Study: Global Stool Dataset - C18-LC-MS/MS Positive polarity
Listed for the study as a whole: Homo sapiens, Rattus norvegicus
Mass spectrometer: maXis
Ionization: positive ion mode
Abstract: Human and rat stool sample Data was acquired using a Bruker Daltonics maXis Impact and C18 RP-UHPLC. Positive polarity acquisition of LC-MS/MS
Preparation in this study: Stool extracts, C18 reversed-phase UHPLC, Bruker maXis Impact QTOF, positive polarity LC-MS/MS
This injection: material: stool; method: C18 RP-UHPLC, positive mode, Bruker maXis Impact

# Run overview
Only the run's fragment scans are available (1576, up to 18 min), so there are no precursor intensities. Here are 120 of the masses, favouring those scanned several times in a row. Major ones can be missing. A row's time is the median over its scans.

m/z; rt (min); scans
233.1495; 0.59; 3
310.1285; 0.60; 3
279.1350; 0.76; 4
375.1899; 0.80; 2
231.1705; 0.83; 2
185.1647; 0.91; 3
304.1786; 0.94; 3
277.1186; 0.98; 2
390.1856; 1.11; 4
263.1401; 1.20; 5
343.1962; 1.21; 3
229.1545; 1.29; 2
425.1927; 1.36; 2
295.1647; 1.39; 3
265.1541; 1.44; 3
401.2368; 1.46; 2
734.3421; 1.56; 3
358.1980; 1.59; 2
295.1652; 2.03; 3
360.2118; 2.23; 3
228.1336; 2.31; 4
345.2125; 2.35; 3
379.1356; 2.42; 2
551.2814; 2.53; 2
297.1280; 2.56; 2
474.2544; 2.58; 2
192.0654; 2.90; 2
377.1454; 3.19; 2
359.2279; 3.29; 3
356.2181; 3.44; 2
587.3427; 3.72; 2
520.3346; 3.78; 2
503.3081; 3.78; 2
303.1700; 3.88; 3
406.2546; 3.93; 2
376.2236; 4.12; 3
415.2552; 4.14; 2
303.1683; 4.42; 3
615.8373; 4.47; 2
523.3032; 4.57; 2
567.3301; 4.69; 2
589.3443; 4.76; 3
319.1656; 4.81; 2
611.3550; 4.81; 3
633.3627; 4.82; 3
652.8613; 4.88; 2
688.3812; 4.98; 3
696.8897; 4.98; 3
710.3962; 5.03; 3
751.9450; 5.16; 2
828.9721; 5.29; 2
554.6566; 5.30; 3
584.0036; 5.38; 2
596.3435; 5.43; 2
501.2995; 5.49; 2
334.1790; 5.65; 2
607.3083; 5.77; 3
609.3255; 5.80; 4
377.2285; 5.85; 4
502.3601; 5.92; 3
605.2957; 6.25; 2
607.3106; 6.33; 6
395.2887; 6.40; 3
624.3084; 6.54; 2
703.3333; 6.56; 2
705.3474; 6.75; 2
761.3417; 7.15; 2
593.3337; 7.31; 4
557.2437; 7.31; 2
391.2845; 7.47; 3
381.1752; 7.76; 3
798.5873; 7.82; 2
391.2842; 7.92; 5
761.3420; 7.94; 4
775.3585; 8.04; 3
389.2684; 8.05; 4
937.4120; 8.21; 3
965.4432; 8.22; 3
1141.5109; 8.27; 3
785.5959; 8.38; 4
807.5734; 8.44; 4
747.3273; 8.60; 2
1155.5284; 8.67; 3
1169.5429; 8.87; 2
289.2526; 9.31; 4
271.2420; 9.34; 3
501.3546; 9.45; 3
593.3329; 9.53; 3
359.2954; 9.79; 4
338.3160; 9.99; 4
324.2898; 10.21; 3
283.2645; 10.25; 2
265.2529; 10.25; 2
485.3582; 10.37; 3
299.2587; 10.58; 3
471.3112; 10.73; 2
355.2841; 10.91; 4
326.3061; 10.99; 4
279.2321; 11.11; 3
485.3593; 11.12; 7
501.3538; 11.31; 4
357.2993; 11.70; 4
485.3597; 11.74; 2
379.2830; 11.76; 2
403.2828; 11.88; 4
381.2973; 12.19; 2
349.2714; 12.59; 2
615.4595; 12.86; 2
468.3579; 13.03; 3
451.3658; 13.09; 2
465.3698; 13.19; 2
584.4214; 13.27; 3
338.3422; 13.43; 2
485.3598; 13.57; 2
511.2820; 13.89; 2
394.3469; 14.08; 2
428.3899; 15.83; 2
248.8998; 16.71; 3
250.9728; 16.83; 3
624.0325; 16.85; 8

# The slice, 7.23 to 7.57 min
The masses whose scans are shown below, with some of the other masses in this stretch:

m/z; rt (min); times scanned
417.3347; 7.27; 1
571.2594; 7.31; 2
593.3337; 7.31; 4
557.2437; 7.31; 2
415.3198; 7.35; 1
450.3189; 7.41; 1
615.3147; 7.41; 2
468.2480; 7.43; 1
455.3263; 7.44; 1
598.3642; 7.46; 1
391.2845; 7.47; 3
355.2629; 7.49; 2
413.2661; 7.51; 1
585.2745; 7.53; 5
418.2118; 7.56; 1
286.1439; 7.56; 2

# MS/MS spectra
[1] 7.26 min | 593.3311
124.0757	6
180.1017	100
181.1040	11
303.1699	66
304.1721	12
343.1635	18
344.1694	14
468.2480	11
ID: [M+H]+ of C33H44N4O6; best candidate, uncertain: Urobilinogen, CCC1=C(C)C(Cc2[nH]c(Cc3[nH]c(CC4NC(=O)C(C)=C4CC)c(C)c3CCC(=O)O)c(CCC(=O)O)c2C)NC1=O. Confidence 0.65. Likely class: Tetrapyrroles and derivatives.
Annotated peaks: m/z 468.2480 C26H34N3O5+; m/z 344.1694 C14H24N4O6+•; m/z 343.1635 C19H23N2O4+; m/z 303.1699 C17H23N2O3+; m/z 180.1017 C10H14NO2+; m/z 124.0757 C7H10NO+
Ranked candidates for C33H44N4O6 [M+H]+: Urobilinogen, CCC1=C(C)C(Cc2[nH]c(Cc3[nH]c(CC4NC(=O)C(C)=C4CC)c(C)c3CCC(=O)O)c(CCC(=O)O)c2C)NC1=O 0.65; CCC1=C(C)C(Cc2[nH]c(Cc3[nH]c(CC4NC(=O)C(CC)=C4C)c(C)c3CCC(=O)O)c(CCC(=O)O)c2C)NC1=O 0.06; not listed 0.29

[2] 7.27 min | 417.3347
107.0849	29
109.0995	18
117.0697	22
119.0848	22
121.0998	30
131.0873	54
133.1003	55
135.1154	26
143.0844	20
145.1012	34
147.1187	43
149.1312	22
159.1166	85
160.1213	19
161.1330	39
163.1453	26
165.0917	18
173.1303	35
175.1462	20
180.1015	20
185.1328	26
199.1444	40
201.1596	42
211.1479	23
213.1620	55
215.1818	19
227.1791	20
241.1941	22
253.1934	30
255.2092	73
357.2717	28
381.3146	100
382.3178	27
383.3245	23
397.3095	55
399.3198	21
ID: Composition C27H45O3+; not identified further. A better scan would help confirm this.

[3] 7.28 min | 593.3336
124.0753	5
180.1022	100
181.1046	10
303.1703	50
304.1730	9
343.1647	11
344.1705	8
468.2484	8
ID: [M+H]+ of C33H44N4O6; best candidate, uncertain: Urobilinogen, CCC1=C(C)C(Cc2[nH]c(Cc3[nH]c(CC4NC(=O)C(C)=C4CC)c(C)c3CCC(=O)O)c(CCC(=O)O)c2C)NC1=O. Confidence 0.69. Likely class: Tetrapyrroles and derivatives.
Annotated peaks: m/z 468.2484 C26H34N3O5+; m/z 343.1647 C19H23N2O4+; m/z 303.1703 C17H23N2O3+; m/z 180.1022 C10H14NO2+; m/z 124.0753 C7H10NO+
Ranked candidates for C33H44N4O6 [M+H]+: Urobilinogen, CCC1=C(C)C(Cc2[nH]c(Cc3[nH]c(CC4NC(=O)C(C)=C4CC)c(C)c3CCC(=O)O)c(CCC(=O)O)c2C)NC1=O 0.69; CCC1=C(C)C(Cc2[nH]c(Cc3[nH]c(CC4NC(=O)C(CC)=C4C)c(C)c3CCC(=O)O)c(CCC(=O)O)c2C)NC1=O 0.06; not listed 0.25

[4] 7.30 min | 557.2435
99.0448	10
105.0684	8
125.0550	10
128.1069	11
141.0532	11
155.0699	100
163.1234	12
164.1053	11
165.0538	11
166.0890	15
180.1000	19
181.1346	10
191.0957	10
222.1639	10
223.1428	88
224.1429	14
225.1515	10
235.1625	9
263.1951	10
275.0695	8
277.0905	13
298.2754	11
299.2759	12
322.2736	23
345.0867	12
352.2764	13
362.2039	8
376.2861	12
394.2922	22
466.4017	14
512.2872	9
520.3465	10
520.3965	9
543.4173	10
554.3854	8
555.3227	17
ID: Ion C33H34FN2O5+, likely [M+H]+ of C33H33FN2O5; structure open. Confidence 0.90. Likely class: Pyrroles. A better scan would help confirm this.
Annotated peaks: m/z 277.0905 C18H12FNO+•; m/z 223.1428 C12H19N2O2+; m/z 222.1639 C14H21FN+; m/z 181.1346 C7H18FN2O2+; m/z 166.0890 C9H11FN2+•; m/z 165.0538 C9H9O3+; m/z 155.0699 C8H11O3+; m/z 128.1069 C7H14NO+; m/z 125.0550 C2H9N2O4+; m/z 99.0448 C5H7O2+
Ranked candidates for C33H33FN2O5 [M+H]+: P-Hydroxyatorvastatin lactone, CC(C)c1c(C(=O)Nc2ccc(O)cc2)c(-c2ccccc2)c(-c2ccc(F)cc2)n1CCC1CC(O)CC(=O)O1 0.13; O-Hydroxyatorvastatin lactone, CC(C)c1c(C(=O)Nc2ccccc2O)c(-c2ccccc2)c(-c2ccc(F)cc2)n1CCC1CC(O)CC(=O)O1 0.08; CC(C)c1c(C(=O)Nc2ccc(O)cc2)c(-c2ccccc2)c(-c2ccc(F)cc2)n1CCC(O)CC=CC(=O)O (in silico) 0.05; not listed 0.74

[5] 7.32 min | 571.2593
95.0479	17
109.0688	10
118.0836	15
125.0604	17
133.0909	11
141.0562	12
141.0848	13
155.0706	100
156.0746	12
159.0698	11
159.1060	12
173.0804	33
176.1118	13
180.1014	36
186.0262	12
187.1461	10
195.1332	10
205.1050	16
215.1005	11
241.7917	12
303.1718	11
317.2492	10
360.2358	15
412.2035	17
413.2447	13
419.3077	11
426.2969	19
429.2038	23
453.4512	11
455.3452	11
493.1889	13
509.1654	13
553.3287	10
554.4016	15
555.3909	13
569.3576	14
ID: Ion formula probably C34H36FN2O5+.

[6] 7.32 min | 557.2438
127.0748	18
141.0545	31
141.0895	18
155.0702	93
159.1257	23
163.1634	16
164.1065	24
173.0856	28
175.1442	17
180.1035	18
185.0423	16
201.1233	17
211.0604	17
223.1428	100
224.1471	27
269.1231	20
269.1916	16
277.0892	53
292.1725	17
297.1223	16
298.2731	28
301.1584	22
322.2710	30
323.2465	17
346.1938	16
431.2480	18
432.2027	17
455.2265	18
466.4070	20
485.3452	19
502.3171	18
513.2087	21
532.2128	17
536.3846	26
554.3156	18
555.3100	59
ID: Ion C33H34FN2O5+, likely [M+H]+ of C33H33FN2O5; structure open. Confidence 0.91. Likely class: Pyrroles. A better scan would help confirm this.
Annotated peaks: m/z 513.2087 C32H30FO5+; m/z 455.2265 C30H30FNO2+•; m/z 223.1428 C12H19N2O2+; m/z 211.0604 C10H11O5+; m/z 201.1233 C9H17N2O3+; m/z 180.1035 C7H15FNO3+; m/z 175.1442 C8H19N2O2+; m/z 164.1065 C10H14NO+; m/z 127.0748 C7H11O2+
Ranked candidates for C33H33FN2O5 [M+H]+: P-Hydroxyatorvastatin lactone, CC(C)c1c(C(=O)Nc2ccc(O)cc2)c(-c2ccccc2)c(-c2ccc(F)cc2)n1CCC1CC(O)CC(=O)O1 0.13; O-Hydroxyatorvastatin lactone, CC(C)c1c(C(=O)Nc2ccccc2O)c(-c2ccccc2)c(-c2ccc(F)cc2)n1CCC1CC(O)CC(=O)O1 0.08; CC(C)c1c(C(=O)Nc2ccc(O)cc2)c(-c2ccccc2)c(-c2ccc(F)cc2)n1CCC(O)CC=CC(=O)O (in silico) 0.05; not listed 0.74

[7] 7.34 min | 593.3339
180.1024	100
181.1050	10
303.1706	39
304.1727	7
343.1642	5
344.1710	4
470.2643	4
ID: [M+H]+ of C33H44N4O6; best candidate, uncertain: Urobilinogen, CCC1=C(C)C(Cc2[nH]c(Cc3[nH]c(CC4NC(=O)C(C)=C4CC)c(C)c3CCC(=O)O)c(CCC(=O)O)c2C)NC1=O. Confidence 0.65. Likely class: Tetrapyrroles and derivatives.
Annotated peaks: m/z 470.2643 C26H36N3O5+; m/z 343.1642 C19H23N2O4+; m/z 303.1706 C17H23N2O3+; m/z 180.1024 C10H14NO2+
Ranked candidates for C33H44N4O6 [M+H]+: Urobilinogen, CCC1=C(C)C(Cc2[nH]c(Cc3[nH]c(CC4NC(=O)C(C)=C4CC)c(C)c3CCC(=O)O)c(CCC(=O)O)c2C)NC1=O 0.65; CCC1=C(C)C(Cc2[nH]c(Cc3[nH]c(CC4NC(=O)C(CC)=C4C)c(C)c3CCC(=O)O)c(CCC(=O)O)c2C)NC1=O 0.06; not listed 0.29

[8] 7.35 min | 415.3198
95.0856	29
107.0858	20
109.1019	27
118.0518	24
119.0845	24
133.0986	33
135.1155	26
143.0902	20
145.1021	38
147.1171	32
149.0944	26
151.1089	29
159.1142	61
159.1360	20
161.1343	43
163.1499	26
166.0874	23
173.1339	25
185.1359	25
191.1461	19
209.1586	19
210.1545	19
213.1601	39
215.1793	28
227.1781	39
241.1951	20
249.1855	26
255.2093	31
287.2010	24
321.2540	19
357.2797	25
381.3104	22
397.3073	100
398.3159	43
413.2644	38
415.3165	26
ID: Composition C27H43O3+; not identified further.

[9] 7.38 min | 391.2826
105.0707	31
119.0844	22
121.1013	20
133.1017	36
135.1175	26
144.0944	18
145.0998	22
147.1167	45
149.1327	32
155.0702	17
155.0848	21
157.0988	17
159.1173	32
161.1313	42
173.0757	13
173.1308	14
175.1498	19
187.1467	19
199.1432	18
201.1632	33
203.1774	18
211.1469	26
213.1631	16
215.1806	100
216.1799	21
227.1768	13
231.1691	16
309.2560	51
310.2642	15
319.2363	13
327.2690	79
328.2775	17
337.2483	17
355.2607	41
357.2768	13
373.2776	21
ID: Composition C24H39O4+; not identified further. Confidence 1.00. Likely class: Steroids and steroid derivatives.
Annotated peaks: m/z 355.2607 C24H35O2+; m/z 328.2775 C23H36O+•; m/z 327.2690 C23H35O+; m/z 310.2642 C23H34+•; m/z 309.2560 C23H33+; m/z 213.1631 C16H21+; m/z 211.1469 C16H19+; m/z 201.1632 C15H21+; m/z 187.1467 C14H19+; m/z 161.1313 C12H17+; m/z 159.1173 C12H15+; m/z 155.0848 C12H11+; m/z 155.0702 C8H11O3+; m/z 149.1327 C11H17+; m/z 147.1167 C11H15+; m/z 135.1175 C10H15+; m/z 133.1017 C10H13+; m/z 121.1013 C9H13+; m/z 119.0844 C9H11+; m/z 105.0707 C8H9+

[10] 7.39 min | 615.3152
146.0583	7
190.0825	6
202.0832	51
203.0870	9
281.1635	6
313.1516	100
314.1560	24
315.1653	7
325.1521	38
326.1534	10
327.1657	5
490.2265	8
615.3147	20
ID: [M+Na]+ of C33H44N4O6, probably Urobilinogen, CCC1=C(C)C(Cc2[nH]c(Cc3[nH]c(CC4NC(=O)C(C)=C4CC)c(C)c3CCC(=O)O)c(CCC(=O)O)c2C)NC1=O. Confidence 0.71. Likely class: Tetrapyrroles and derivatives.
Annotated peaks: m/z 615.3147 precursor; m/z 202.0832 C10H13NNaO2+
Ranked candidates for C33H44N4O6 [M+Na]+: Urobilinogen, CCC1=C(C)C(Cc2[nH]c(Cc3[nH]c(CC4NC(=O)C(C)=C4CC)c(C)c3CCC(=O)O)c(CCC(=O)O)c2C)NC1=O 0.71; CCC1=C(C)C(Cc2[nH]c(Cc3[nH]c(CC4NC(=O)C(CC)=C4C)c(C)c3CCC(=O)O)c(CCC(=O)O)c2C)NC1=O 0.08; not listed 0.21

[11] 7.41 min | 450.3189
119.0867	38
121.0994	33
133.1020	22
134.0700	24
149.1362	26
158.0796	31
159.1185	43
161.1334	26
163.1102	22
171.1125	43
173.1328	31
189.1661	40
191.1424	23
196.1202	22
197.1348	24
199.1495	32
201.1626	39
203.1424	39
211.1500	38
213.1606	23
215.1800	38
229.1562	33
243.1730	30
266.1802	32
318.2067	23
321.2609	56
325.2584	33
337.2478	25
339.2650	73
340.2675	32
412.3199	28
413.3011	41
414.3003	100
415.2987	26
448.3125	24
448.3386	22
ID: [M+H]+ of C26H43NO5; probably Glycoursodeoxycholic acid, CC(CCC(=O)NCC(=O)O)C1CCC2C3C(O)CC4CC(O)CCC4(C)C3CCC12C or a near isomer.

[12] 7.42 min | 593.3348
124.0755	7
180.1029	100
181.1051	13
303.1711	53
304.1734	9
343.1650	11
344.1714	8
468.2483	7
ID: Composition C33H45N4O6+; not identified further.

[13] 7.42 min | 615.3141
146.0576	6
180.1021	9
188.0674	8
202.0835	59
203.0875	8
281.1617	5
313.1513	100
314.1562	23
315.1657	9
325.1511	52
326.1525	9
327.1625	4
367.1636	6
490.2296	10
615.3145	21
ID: [M+Na]+ of C33H44N4O6, probably Urobilinogen, CCC1=C(C)C(Cc2[nH]c(Cc3[nH]c(CC4NC(=O)C(C)=C4CC)c(C)c3CCC(=O)O)c(CCC(=O)O)c2C)NC1=O. Confidence 0.71. Likely class: Tetrapyrroles and derivatives.
Annotated peaks: m/z 615.3145 precursor; m/z 327.1625 C12H24N4NaO5+; m/z 202.0835 C10H13NNaO2+; m/z 180.1021 C10H14NO2+; m/z 146.0576 C7H9NNaO+
Ranked candidates for C33H44N4O6 [M+Na]+: Urobilinogen, CCC1=C(C)C(Cc2[nH]c(Cc3[nH]c(CC4NC(=O)C(C)=C4CC)c(C)c3CCC(=O)O)c(CCC(=O)O)c2C)NC1=O 0.71; CCC1=C(C)C(Cc2[nH]c(Cc3[nH]c(CC4NC(=O)C(CC)=C4C)c(C)c3CCC(=O)O)c(CCC(=O)O)c2C)NC1=O 0.08; not listed 0.21

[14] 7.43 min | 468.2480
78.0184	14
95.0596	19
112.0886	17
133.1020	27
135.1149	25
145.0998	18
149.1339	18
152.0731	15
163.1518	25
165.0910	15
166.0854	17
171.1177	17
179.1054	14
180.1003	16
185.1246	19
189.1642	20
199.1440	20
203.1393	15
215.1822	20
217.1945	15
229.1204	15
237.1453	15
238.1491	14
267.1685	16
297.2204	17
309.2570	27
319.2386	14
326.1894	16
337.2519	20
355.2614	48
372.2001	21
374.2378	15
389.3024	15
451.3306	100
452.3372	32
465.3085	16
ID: Low-mass fragments fit 95.0596 C5H7N2+. No formula scored well. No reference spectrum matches.

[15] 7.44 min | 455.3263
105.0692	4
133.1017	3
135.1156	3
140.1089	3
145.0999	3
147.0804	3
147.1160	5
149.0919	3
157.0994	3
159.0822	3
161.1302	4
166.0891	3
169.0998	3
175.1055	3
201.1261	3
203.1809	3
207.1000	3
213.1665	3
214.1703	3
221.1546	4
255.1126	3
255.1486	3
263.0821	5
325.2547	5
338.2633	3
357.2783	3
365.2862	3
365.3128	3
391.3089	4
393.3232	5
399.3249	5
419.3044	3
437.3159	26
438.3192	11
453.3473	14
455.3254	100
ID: Ion formula probably C28H43N2O3+. Confidence 0.62.
Annotated peaks: m/z 455.3254 precursor; m/z 437.3159 C28H41N2O2+; m/z 419.3044 C28H39N2O+; m/z 399.3249 C27H43O2+; m/z 391.3089 C27H39N2+; m/z 357.2783 C24H37O2+; m/z 255.1486 C16H19N2O+; m/z 255.1126 C15H15N2O2+; m/z 221.1546 C14H21O2+; m/z 214.1703 C16H22+•; m/z 207.1000 C12H15O3+; m/z 201.1261 C14H17O+; m/z 169.0998 C13H13+; m/z 149.0919 C5H13N2O3+; m/z 147.1160 C11H15+; m/z 147.0804 C10H11O+; m/z 145.0999 C11H13+; m/z 135.1156 C10H15+; m/z 133.1017 C10H13+; m/z 105.0692 C8H9+

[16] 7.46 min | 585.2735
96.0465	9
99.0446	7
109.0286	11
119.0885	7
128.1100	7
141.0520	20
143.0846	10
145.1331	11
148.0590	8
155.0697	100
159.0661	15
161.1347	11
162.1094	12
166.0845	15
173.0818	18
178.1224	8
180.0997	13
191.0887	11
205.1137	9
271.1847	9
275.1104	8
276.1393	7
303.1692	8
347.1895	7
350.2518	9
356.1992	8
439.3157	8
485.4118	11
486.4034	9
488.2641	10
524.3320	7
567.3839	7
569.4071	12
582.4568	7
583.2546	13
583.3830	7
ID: Low-mass fragments fit 143.0846 C11H11+, 109.0286 C6H5O2+, 99.0446 C5H7O2+. No formula scored well. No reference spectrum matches.

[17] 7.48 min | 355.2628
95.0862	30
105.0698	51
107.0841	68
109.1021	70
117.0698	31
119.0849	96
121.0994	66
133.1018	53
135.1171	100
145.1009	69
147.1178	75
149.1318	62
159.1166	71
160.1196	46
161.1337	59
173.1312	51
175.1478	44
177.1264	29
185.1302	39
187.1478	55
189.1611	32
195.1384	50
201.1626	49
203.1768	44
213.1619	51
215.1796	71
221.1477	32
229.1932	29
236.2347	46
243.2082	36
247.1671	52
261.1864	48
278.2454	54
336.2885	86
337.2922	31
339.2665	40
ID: Ion C24H35O2+, likely [M+H-2H2O]+ of C24H38O4; structure open.

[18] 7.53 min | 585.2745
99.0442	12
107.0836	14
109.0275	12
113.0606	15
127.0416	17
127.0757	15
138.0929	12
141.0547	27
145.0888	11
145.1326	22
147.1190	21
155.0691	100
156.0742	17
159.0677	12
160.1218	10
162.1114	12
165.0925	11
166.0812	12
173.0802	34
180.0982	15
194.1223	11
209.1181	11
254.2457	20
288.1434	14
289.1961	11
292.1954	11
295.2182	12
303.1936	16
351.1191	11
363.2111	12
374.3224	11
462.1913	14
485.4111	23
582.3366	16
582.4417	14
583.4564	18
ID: Low-mass fragments fit 141.0547 C7H9O3+, 127.0757 C7H11O2+, 99.0442 C5H7O2+. No formula scored well. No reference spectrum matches.

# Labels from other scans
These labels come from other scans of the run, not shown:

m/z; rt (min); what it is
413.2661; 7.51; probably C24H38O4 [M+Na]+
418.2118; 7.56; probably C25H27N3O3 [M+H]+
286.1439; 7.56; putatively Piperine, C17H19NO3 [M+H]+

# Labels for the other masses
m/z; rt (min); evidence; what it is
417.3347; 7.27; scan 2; probably C27H45O3+
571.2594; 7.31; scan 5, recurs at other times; tentatively C34H36FN2O5+ (perhaps background, or a peak's tail)
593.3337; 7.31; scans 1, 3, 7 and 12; tentatively Urobilinogen, C33H44N4O6 [M+H]+
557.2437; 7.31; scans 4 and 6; probably C33H33FN2O5 [M+H]+
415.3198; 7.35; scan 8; probably C27H43O3+
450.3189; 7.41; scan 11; likely Glycoursodeoxycholic acid or an isomer, C26H43NO5 [M+H]+
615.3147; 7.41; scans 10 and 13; likely Urobilinogen, C33H44N4O6 [M+Na]+
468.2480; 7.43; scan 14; unassigned
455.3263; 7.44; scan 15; tentatively C28H43N2O3+
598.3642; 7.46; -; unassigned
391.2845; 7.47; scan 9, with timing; probably [M+H]+ of the molecule that gives 413.2661 (C24H38O4)
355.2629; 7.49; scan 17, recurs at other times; probably C24H38O4 [M+H-2H2O]+ (perhaps background, or a peak's tail)
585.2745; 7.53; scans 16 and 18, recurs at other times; unassigned (perhaps background, or a peak's tail)

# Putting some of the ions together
- At 7.51 min, 2 masses probably come from one molecule, C24H38O4: 413.2661 [M+Na]+ and 391.2845 [M+H]+.